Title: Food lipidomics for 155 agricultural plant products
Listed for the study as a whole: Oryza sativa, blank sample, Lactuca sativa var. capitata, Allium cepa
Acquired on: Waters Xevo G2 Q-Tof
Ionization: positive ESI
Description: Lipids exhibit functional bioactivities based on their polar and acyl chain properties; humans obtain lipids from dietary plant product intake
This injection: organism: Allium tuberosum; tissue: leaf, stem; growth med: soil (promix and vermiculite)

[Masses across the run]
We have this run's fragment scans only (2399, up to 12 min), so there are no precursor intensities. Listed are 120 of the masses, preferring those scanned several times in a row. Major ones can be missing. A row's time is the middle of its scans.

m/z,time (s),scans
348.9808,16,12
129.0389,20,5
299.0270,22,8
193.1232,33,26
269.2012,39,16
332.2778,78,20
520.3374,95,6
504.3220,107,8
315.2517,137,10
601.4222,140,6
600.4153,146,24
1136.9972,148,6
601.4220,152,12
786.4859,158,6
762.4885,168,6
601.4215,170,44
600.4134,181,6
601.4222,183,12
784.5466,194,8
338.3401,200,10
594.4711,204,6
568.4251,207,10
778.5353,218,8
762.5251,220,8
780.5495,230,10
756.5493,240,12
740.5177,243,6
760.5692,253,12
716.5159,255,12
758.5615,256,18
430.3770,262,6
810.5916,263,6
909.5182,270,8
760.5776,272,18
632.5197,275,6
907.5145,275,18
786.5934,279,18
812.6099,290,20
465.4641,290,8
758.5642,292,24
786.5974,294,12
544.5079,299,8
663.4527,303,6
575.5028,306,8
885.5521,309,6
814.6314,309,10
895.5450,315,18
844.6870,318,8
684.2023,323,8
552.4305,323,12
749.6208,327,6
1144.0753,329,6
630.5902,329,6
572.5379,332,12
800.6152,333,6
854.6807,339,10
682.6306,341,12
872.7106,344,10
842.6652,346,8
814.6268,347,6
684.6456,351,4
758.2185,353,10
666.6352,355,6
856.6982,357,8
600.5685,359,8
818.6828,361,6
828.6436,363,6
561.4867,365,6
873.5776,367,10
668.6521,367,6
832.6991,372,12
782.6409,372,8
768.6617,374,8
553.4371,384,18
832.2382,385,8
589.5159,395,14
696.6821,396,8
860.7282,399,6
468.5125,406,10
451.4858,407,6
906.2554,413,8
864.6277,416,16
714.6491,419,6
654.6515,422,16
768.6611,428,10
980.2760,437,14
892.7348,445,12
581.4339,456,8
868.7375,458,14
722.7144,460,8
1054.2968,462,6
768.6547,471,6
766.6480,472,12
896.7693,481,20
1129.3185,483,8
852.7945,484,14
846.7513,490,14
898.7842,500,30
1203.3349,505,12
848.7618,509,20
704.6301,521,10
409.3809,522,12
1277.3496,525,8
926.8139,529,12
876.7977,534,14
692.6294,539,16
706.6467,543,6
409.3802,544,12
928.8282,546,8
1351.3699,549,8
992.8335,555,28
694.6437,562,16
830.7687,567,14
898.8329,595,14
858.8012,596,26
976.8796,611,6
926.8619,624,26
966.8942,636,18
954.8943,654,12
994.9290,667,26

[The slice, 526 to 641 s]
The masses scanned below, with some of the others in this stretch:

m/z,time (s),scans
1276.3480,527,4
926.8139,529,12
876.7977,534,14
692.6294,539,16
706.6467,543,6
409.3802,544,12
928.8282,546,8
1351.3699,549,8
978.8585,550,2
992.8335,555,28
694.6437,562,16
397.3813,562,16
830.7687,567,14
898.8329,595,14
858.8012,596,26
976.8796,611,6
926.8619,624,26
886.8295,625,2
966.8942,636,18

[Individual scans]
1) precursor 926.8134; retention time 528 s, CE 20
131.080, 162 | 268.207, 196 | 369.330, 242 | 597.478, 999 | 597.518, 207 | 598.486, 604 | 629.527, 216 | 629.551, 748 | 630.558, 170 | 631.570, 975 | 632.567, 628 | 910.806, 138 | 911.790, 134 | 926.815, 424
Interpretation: Ion formula C59H108NO6+; adduct and structure open. Likely class: Glycerolipids.
Assigned peaks:
- 268.207 = C19H26N+
- 597.518 = C40H69O3+
- 598.486 = C38H64NO4+
- 629.551 = C41H73O4+
- 631.570 = C41H75O4+
- 632.567 = C40H74NO4+
- 926.815 = C59H108NO6+ precursor

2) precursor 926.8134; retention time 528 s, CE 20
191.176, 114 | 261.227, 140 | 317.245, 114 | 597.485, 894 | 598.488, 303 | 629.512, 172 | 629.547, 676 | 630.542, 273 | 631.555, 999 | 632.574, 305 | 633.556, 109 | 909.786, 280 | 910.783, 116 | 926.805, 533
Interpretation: Ion formula C59H108NO6+; adduct and structure open.
Assigned peaks:
- 317.245 = C21H33O2+
- 597.485 = C39H65O4+
- 629.512 = C40H69O5+
- 629.547 = C41H73O4+
- 630.542 = C40H72NO4+
- 909.786 = C59H105O6+ loss of NH3
- 910.783 = C58H104NO6+ loss of CH4

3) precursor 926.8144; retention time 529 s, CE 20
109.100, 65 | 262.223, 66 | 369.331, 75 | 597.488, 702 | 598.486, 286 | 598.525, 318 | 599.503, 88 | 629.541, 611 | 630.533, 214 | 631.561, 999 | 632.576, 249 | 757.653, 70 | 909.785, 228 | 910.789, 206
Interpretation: Ion formula C59H108NO6+; adduct and structure open.
Assigned peaks:
- 109.100 = C8H13+
- 597.488 = C39H65O4+
- 598.486 = C38H64NO4+
- 598.525 = C39H68NO3+
- 599.503 = C39H67O4+
- 631.561 = C41H75O4+
- 909.785 = C59H105O6+ loss of NH3
- 910.789 = C58H104NO6+ loss of CH4

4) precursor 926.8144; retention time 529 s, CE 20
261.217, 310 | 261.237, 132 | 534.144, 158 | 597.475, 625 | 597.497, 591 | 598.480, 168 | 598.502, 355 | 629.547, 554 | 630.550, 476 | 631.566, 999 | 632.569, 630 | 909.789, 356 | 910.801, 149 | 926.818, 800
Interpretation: Ion formula C59H108NO6+; adduct and structure open.
Assigned peaks:
- 598.502 = C35H68NO6+
- 629.547 = C41H73O4+
- 630.550 = C40H72NO4+
- 631.566 = C41H75O4+
- 632.569 = C40H74NO4+
- 909.789 = C59H105O6+ loss of NH3
- 926.818 = C59H108NO6+ precursor

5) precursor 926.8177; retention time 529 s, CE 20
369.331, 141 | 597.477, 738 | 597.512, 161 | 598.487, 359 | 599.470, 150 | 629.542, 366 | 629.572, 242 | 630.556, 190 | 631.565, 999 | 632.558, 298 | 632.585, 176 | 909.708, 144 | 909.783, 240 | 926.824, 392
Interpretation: Ion formula C59H108NO6+; adduct and structure open. Likely class: Glycerolipids.
Assigned peaks:
- 597.512 = C36H69O6+
- 598.487 = C38H64NO4+
- 599.470 = C38H63O5+
- 629.572 = C38H77O6+
- 631.565 = C41H75O4+
- 632.558 = C40H74NO4+
- 632.585 = C37H78NO6+
- 909.783 = C59H105O6+ loss of NH3
- 926.824 = C59H108NO6+ precursor

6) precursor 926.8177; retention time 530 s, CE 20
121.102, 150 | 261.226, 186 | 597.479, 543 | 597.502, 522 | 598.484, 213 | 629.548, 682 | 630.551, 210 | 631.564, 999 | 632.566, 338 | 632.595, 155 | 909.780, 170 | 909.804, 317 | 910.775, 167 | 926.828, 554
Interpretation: Ion formula C59H108NO6+; adduct and structure open. Likely class: Glycerolipids.
Assigned peaks:
- 597.502 = C36H69O6+
- 629.548 = C41H73O4+
- 631.564 = C41H75O4+
- 632.595 = C41H78NO3+
- 910.775 = C58H104NO6+ loss of CH4
- 926.828 = C59H108NO6+ precursor

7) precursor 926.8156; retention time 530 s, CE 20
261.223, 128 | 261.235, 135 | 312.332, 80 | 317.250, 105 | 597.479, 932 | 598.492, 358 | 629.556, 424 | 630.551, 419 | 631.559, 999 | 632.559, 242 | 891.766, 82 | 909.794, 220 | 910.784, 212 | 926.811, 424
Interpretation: Ion formula C59H108NO6+; adduct and structure open.
Assigned peaks:
- 261.223 = C18H29O+
- 317.250 = C21H33O2+
- 629.556 = C41H73O4+
- 630.551 = C40H72NO4+
- 631.559 = C41H75O4+
- 909.794 = C59H105O6+ loss of NH3
- 910.784 = C58H104NO6+ loss of CH4
- 926.811 = C59H108NO6+ precursor

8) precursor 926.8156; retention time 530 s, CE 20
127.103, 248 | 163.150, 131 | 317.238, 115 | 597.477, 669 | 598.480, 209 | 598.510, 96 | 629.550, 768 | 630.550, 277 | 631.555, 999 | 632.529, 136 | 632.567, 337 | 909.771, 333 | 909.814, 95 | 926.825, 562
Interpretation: Ion formula C59H108NO6+; adduct and structure open.
Assigned peaks:
- 598.510 = C35H68NO6+
- 629.550 = C41H73O4+
- 632.529 = C39H70NO5+
- 632.567 = C40H74NO4+
- 926.825 = C59H108NO6+ precursor

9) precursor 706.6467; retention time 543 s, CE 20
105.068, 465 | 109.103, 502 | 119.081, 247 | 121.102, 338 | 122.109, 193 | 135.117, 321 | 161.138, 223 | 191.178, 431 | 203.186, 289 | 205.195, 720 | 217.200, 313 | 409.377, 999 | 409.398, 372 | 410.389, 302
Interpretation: Tentative composition C48H84NO2+.
Assigned peaks:
- 105.068 = C8H9+
- 109.103 = C8H13+
- 135.117 = C10H15+
- 191.178 = C14H23+
- 205.195 = C15H25+

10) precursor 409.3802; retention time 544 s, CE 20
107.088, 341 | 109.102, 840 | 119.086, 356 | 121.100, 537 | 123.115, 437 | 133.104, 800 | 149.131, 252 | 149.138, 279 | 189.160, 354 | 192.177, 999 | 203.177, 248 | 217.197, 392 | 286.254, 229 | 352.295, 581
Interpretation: Tentative composition C30H49+. May be an in-source fragment. Much of the strong signal is not assigned to this ion.

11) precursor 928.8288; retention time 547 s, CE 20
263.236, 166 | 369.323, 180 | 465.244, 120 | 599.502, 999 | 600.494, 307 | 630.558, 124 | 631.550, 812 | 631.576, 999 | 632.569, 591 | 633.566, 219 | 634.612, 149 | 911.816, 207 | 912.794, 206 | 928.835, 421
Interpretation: Ion formula C59H110NO6+; adduct and structure open. Likely class: Glycerolipids.
Assigned peaks:
- 263.236 = C18H31O+
- 599.502 = C39H67O4+
- 600.494 = C38H66NO4+
- 634.612 = C41H80NO3+
- 911.816 = C59H107O6+ loss of NH3
- 912.794 = C58H106NO6+ loss of CH4
- 928.835 = C59H110NO6+ precursor

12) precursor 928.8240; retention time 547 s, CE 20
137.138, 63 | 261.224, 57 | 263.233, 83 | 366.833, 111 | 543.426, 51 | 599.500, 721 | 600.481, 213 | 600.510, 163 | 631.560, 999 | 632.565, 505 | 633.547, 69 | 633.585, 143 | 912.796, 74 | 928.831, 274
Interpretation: Ion formula C59H110NO6+; adduct and structure open. Likely class: Glycerolipids.
Assigned peaks:
- 261.224 = C18H29O+
- 599.500 = C39H67O4+
- 631.560 = C41H75O4+
- 632.565 = C40H74NO4+
- 633.547 = C40H73O5+
- 633.585 = C41H77O4+
- 912.796 = C58H106NO6+ loss of CH4
- 928.831 = C59H110NO6+ precursor

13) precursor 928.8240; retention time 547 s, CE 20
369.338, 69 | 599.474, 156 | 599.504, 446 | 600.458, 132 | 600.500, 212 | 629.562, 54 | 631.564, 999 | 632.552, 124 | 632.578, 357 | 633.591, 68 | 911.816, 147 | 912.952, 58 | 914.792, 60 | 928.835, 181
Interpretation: Ion formula C59H110NO6+; adduct and structure open.
Assigned peaks:
- 369.338 = C23H45O3+
- 599.504 = C39H67O4+
- 600.500 = C38H66NO4+
- 631.564 = C41H75O4+
- 632.578 = C37H78NO6+
- 911.816 = C59H107O6+ loss of NH3
- 928.835 = C59H110NO6+ precursor

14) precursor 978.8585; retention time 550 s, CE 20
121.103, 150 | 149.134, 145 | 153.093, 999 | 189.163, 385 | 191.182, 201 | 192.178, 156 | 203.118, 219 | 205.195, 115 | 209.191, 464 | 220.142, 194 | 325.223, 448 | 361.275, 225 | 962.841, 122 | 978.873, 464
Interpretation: Fragments with one fitting formula: 149.134 C11H17+. Formula: undetermined. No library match.

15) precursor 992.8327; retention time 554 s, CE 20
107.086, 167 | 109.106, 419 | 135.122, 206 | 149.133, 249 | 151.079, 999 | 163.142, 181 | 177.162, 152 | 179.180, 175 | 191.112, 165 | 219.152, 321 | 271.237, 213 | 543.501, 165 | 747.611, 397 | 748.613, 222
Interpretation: Fragments with one fitting formula: 149.133 C11H17+. Formula: undetermined. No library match.

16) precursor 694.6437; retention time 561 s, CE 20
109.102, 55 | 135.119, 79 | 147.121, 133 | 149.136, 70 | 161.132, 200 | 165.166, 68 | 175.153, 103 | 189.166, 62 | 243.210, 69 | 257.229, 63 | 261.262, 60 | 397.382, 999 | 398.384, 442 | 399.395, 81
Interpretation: Tentatively SE 29:1/18:2, CCCCCC=CCC=CCCCCCCCC(=O)OC1CCC2(C)C(=CCC3C2CCC2(C)C(C(C)CCC(CC)C(C)C)CCC32)C1 or a related isomer (C47H80O2, [M+NH4]+).
Assigned peaks:
- 109.102 = C8H13+
- 161.132 = C12H17+
- 165.166 = C12H21+
- 189.166 = C14H21+
- 243.210 = C18H27+
- 257.229 = C19H29+
- 397.382 = C29H49+
- 399.395 = C29H51+

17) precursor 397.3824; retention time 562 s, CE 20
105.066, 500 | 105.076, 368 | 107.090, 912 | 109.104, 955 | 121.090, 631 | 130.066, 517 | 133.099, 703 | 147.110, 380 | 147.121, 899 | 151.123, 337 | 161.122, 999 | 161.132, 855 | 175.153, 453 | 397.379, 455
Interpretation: Tentative composition C29H49+. May be an in-source fragment. Much of the strong signal is not assigned to this ion.

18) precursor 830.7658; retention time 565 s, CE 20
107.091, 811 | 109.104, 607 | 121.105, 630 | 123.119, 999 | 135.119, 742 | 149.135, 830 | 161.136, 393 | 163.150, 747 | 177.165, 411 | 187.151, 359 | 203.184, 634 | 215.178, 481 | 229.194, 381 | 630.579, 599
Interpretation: Tentative composition C57H100NO2+. This scan alone may not settle the call. Much of the strong signal is not assigned to this ion.

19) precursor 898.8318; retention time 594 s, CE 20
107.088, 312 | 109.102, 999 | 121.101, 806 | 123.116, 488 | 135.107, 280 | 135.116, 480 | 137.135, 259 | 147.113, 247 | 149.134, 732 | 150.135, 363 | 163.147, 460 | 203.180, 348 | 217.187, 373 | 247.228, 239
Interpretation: Fragments with one fitting formula: 149.134 C11H17+, 109.102 C8H13+. Formula: undetermined. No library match.

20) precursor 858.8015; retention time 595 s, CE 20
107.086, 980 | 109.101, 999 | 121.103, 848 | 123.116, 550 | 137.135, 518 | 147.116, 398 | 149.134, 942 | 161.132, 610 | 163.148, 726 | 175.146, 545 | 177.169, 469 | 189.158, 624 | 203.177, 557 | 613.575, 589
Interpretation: Fragments with one fitting formula: 149.134 C11H17+. Formula: undetermined. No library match.

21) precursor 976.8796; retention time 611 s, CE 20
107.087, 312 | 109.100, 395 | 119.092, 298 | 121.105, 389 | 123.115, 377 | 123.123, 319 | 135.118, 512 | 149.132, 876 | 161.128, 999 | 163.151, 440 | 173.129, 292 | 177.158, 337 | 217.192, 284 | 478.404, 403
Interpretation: Fragments with one fitting formula: 135.118 C10H15+, 107.087 C8H11+. Formula: undetermined. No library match.

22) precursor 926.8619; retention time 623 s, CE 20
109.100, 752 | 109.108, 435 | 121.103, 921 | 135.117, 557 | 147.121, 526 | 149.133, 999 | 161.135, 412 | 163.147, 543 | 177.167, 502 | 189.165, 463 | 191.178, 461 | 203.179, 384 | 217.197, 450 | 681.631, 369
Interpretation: Formula: undetermined. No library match.

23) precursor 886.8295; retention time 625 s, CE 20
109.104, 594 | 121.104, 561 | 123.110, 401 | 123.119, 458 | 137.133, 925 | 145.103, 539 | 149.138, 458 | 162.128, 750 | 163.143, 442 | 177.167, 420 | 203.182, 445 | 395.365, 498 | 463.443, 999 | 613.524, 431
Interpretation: Fragments with one fitting formula: 149.138 C5H17N4O+, 137.133 C10H17+. Formula: undetermined. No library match.

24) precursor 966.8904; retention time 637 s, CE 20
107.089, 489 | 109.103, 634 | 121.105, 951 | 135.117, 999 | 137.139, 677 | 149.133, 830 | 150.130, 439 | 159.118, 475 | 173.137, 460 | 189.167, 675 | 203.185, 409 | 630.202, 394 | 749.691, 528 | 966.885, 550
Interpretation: Fragments with one fitting formula: 149.133 C11H17+, 135.117 C10H15+. Formula: undetermined. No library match.

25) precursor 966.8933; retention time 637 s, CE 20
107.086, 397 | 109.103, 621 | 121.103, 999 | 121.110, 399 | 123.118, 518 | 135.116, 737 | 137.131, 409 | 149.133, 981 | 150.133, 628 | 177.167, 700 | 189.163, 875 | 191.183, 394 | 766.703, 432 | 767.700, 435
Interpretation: Fragments with one fitting formula: 123.118 C9H15+, 109.103 C8H13+, 107.086 C8H11+. Formula: undetermined. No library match.

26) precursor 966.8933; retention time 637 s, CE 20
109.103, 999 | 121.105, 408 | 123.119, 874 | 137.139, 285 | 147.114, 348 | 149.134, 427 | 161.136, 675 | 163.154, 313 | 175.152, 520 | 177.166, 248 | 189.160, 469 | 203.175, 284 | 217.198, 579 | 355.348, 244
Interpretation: Fragments with one fitting formula: 163.154 C6H19N4O+, 149.134 C11H17+, 123.119 C9H15+. Formula: undetermined. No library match.

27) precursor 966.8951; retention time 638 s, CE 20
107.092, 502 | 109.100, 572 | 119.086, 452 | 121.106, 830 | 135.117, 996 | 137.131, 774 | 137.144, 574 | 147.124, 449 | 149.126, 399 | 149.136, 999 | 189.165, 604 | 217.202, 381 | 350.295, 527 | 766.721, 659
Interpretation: Fragments with one fitting formula: 147.124 C5H15N4O+. Formula: undetermined. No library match.

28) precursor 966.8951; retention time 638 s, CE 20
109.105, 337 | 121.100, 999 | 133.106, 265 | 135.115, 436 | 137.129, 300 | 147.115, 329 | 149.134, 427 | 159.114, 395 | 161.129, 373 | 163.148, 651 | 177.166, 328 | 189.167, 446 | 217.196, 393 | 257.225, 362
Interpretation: Tentative composition C67H116NO2+.
Assigned peaks:
- 135.115 = C10H15+
- 147.115 = C11H15+
- 149.134 = C11H17+
- 163.148 = C12H19+
- 217.196 = C16H25+
- 257.225 = C19H29+

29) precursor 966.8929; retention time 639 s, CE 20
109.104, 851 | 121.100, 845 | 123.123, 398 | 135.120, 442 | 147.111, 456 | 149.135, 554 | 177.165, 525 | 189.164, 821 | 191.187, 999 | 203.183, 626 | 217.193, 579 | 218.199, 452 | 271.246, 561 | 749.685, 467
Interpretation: Fragments with one fitting formula: 147.111 C6H15N2O2+. Formula: undetermined. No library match.

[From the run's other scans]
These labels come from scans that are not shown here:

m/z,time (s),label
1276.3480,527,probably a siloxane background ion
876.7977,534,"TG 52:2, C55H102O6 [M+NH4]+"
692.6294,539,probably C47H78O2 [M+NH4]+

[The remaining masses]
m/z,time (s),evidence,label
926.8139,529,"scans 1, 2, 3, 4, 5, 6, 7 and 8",C59H108NO6+
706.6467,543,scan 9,tentatively C48H84NO2+
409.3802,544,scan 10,tentatively C30H49+ (the spectrum may be mixed)
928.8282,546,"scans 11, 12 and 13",C59H110NO6+
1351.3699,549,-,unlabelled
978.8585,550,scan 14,unlabelled
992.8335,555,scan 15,unlabelled
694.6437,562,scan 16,"tentatively SE 29:1/18:2 or an isomer, C47H80O2 [M+NH4]+"
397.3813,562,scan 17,tentatively C29H49+ (the spectrum may be mixed)
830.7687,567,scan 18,tentatively C57H100NO2+ (the spectrum may be mixed)
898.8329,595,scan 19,unlabelled
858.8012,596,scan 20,unlabelled
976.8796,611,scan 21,unlabelled
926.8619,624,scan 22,unlabelled
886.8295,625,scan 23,unlabelled
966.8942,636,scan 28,tentatively C67H116NO2+